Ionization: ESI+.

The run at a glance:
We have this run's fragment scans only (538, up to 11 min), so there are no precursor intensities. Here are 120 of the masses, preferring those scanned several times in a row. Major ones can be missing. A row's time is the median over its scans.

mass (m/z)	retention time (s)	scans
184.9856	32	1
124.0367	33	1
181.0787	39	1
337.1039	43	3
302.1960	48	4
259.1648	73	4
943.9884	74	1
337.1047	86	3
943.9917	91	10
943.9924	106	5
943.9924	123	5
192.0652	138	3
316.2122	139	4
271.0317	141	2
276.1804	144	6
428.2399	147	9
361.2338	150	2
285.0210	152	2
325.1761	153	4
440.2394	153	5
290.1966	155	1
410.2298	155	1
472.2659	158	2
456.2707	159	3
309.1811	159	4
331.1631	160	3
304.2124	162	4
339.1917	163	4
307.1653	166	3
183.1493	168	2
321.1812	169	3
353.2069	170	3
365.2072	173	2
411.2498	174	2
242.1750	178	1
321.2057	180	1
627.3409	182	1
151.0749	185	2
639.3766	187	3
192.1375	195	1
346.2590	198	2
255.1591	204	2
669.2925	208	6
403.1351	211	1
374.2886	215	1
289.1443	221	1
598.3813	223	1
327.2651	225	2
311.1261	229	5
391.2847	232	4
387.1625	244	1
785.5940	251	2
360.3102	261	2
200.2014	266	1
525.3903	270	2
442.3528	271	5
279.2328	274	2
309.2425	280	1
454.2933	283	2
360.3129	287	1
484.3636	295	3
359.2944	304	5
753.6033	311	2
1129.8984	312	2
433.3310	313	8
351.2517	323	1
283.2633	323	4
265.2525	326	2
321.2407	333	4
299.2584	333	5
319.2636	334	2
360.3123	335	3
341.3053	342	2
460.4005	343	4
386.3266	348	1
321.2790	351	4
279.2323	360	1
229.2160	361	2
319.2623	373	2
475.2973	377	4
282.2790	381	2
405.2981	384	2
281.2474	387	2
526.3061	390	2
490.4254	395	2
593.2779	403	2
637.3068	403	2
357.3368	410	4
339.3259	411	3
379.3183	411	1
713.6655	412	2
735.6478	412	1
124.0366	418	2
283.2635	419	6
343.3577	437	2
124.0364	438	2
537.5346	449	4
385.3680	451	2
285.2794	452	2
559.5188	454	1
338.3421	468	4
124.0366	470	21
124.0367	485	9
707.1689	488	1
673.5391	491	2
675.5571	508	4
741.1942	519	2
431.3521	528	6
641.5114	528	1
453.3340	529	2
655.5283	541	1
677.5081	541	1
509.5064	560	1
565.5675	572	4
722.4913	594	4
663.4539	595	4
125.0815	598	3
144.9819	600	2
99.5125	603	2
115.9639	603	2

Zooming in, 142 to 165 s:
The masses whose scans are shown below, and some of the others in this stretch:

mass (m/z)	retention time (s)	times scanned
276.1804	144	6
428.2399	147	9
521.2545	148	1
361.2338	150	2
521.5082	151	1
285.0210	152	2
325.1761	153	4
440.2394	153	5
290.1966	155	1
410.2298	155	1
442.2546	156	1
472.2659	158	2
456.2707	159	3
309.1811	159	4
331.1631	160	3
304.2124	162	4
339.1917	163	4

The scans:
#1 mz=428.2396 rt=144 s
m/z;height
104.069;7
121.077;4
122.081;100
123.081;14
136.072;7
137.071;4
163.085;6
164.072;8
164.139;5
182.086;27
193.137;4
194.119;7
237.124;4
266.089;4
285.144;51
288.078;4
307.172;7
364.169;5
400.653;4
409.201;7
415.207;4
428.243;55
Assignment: Low-mass fragments fit 123.081 C8H11O+, 122.081 C4H12NO3+.

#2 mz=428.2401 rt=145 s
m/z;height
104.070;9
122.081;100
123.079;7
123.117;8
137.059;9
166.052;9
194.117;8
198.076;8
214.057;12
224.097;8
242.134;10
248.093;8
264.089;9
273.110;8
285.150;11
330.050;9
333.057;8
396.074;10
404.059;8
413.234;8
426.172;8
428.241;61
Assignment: Low-mass fragments fit 123.117 C9H15+, 122.081 C4H12NO3+, 104.070 C4H10NO2+.

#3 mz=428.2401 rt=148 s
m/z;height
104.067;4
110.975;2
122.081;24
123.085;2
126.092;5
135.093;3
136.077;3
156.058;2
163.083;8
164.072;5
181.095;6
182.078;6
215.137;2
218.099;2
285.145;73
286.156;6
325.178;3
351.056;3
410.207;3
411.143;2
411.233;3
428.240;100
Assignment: Low-mass fragments fit 126.092 C7H12NO+, 122.081 C4H12NO3+.

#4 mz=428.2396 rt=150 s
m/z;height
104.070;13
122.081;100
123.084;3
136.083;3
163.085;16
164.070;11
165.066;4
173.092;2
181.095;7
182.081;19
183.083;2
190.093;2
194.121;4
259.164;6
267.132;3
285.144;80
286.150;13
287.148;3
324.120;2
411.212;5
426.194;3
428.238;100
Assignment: Ranked ion formulas (unconfirmed): C20H34N3O7+ 0.71. If right, neutral C20H33N3O7, [M+H]+. Under C20H34N3O7+: assigned product ions: 411.212 C20H31N2O7+, 285.144 C13H21N2O5+, 259.164 C12H23N2O4+, 182.081 C9H12NO3+, 165.066 C8H9N2O2+, 164.070 C9H10NO2+, 122.081 C4H12NO3+, 104.070 C4H10NO2+.

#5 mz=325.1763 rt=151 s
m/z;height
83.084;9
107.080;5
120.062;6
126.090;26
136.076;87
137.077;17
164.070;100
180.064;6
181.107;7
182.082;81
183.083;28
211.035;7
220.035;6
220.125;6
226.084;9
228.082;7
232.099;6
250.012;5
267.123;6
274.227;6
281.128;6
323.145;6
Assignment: Ion formula probably C16H25N2O5+. This scan alone may not settle the call.
Peaks: 136.076 = C8H10NO+; 164.070 = C9H10NO2+; 180.064 = C9H10NO3+; 181.107 = C7H17O5+; 182.082 = C9H12NO3+; 211.035 = C8H7N2O5+; 267.123 = C14H19O5+ loss of C2H6N2

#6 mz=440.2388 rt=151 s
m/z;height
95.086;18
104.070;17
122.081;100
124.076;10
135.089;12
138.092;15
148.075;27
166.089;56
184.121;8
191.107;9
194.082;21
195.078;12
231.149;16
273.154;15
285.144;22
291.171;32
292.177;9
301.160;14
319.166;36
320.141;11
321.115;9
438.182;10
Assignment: Low-mass fragments fit 138.092 C8H12NO+, 122.081 C4H12NO3+, 104.070 C4H10NO2+, 95.086 C7H11+.

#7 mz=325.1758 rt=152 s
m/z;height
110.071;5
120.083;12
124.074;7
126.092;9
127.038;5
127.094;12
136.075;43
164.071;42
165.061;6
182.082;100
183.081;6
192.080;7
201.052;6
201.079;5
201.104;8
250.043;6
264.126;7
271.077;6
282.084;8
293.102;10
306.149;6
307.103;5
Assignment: Ion C16H25N2O5+, likely [M+H]+ of C16H24N2O5; structure open.
Peaks: 126.092 = C7H12NO+; 127.038 = C6H7O3+; 136.075 = C8H10NO+; 164.071 = C9H10NO2+; 182.082 = C9H12NO3+; 183.081 = C13H11O+; 192.080 = C14H10N+; 201.052 = C7H9N2O5+

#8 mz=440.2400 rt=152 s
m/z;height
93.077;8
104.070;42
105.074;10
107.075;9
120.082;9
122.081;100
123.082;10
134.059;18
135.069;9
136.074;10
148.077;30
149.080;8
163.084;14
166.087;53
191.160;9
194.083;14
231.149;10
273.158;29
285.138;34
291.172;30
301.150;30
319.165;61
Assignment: Low-mass fragments fit 122.081 C4H12NO3+, 104.070 C4H10NO2+.

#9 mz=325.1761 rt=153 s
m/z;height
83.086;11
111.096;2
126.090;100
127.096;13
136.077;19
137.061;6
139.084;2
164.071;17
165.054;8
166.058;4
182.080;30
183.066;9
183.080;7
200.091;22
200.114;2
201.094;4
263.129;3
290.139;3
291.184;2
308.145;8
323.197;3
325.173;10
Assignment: Ion formula probably C16H25N2O5+. This scan alone may not settle the call.

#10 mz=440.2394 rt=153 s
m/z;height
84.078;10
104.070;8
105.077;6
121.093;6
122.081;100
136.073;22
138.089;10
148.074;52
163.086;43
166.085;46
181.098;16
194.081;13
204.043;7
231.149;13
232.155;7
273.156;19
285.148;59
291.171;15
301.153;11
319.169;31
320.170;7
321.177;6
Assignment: Low-mass fragments fit 122.081 C4H12NO3+, 104.070 C4H10NO2+. Ranked ion formulas (unconfirmed): C21H34N3O7+ 0.11.

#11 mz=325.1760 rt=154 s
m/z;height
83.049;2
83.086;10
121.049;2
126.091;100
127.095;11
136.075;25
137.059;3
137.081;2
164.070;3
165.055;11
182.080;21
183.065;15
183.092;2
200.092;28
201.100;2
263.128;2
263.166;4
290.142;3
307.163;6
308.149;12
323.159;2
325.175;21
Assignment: Ion formula probably C16H25N2O5+.
Peaks: 83.086 = C6H11+; 126.091 = C7H12NO+; 136.075 = C8H10NO+; 165.055 = C9H9O3+; 182.080 = C9H12NO3+; 183.065 = C9H11O4+; 200.092 = C9H14NO4+; 307.163 = C16H23N2O4+ loss of H2O; 308.149 = C16H22NO5+ loss of NH3; 325.175 = C16H25N2O5+ (precursor)

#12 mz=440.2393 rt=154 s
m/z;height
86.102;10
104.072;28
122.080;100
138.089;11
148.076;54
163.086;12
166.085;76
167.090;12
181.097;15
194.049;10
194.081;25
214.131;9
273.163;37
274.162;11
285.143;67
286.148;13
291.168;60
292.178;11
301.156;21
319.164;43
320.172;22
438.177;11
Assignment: Low-mass fragments fit 122.080 C4H12NO3+, 104.072 C4H10NO2+.

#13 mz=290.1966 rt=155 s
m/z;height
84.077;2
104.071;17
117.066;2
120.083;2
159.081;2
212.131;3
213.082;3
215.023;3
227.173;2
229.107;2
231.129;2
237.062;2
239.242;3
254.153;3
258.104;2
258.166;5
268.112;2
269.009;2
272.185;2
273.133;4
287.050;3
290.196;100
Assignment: Ion formula probably C14H28NO5+.

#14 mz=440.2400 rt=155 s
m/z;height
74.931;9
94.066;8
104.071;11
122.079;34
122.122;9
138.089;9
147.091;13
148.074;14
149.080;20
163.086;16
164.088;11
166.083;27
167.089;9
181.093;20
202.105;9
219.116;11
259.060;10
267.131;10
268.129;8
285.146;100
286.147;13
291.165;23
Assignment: Low-mass fragments fit 147.091 C9H11N2+, 104.071 C4H10NO2+, 94.066 C6H8N+.

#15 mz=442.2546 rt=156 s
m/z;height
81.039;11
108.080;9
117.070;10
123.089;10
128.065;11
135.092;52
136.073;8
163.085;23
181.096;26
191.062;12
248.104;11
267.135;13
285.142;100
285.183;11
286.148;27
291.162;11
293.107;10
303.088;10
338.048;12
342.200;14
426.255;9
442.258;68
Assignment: Low-mass fragments fit 117.070 C9H9+.

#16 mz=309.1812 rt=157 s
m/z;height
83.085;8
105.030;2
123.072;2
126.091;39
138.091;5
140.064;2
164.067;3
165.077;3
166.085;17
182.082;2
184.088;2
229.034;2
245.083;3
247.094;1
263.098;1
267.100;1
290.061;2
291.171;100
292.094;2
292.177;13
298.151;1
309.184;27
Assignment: Ion C16H25N2O4+, likely [M+H]+ of C16H24N2O4; structure open. This scan alone may not settle the call.
Peaks: 83.085 = C6H11+; 126.091 = C7H12NO+; 138.091 = C8H12NO+; 166.085 = C9H12NO2+; 291.171 = C16H23N2O3+ loss of H2O; 292.177 = C16H24N2O3+•

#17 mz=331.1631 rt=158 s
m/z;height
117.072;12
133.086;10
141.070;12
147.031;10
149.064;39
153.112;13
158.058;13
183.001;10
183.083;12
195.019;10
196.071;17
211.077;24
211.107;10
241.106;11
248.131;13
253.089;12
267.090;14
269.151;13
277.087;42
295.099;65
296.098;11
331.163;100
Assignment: Elutes with scan 16, and together they fit one molecule, C16H24N2O4, as [M+H]+ there and [M+Na]+ here. Going by this scan only: Low-mass fragments fit 133.086 C6H13O3+. Often a marker: 133.086 (polyethylene glycol unit); isomers are possible.

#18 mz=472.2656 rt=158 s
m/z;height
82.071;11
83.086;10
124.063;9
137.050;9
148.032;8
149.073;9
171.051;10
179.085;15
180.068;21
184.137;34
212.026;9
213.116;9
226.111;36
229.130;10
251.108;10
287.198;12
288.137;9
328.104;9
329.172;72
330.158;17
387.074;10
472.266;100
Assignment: Low-mass fragments fit 83.086 C6H11+.

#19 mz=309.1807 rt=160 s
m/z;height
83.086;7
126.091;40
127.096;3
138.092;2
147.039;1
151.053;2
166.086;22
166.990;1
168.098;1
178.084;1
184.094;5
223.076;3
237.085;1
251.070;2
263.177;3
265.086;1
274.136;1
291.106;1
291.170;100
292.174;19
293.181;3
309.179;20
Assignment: Ion C16H25N2O4+, likely [M+H]+ of C16H24N2O4; structure open. This scan alone may not settle the call.
Peaks: 83.086 = C6H11+; 126.091 = C7H12NO+; 166.086 = C9H12NO2+; 291.170 = C16H23N2O3+ loss of H2O; 309.179 = C16H25N2O4+ (precursor)

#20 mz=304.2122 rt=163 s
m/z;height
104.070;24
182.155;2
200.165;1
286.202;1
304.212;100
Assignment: Ion formula probably C15H30NO5+.
Peaks: 104.070 = C4H10NO2+; 182.155 = C11H20NO+; 304.212 = C15H30NO5+ (precursor)

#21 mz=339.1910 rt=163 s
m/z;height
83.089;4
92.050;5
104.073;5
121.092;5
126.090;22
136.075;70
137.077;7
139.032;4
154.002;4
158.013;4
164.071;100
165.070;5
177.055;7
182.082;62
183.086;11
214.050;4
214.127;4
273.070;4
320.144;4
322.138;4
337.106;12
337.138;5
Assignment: Ion formula probably C17H27N2O5+. This scan alone may not settle the call.
Peaks: 92.050 = C6H6N+; 126.090 = C7H12NO+; 136.075 = C8H10NO+; 164.071 = C9H10NO2+; 165.070 = C13H9+; 177.055 = C10H9O3+; 182.082 = C9H12NO3+

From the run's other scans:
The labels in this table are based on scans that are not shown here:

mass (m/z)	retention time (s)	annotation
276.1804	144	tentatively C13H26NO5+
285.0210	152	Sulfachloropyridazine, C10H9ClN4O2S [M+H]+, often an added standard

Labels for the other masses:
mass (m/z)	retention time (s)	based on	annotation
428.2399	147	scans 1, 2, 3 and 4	not assigned
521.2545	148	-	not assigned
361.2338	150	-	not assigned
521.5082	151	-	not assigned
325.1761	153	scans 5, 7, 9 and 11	probably C16H24N2O5 [M+H]+
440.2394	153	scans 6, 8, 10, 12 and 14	not assigned
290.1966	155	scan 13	tentatively C14H28NO5+
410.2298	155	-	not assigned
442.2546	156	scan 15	not assigned
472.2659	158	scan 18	not assigned
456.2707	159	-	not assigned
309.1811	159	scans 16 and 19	probably C16H24N2O4 [M+H]+
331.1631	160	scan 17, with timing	probably [M+Na]+ of the molecule that gives 309.1811 (C16H24N2O4)
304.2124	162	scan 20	tentatively C15H30NO5+
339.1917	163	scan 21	tentatively C17H27N2O5+

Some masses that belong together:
- At 159 s, 2 masses probably come from one molecule, C16H24N2O4: 309.1811 [M+H]+ and 331.1631 [M+Na]+.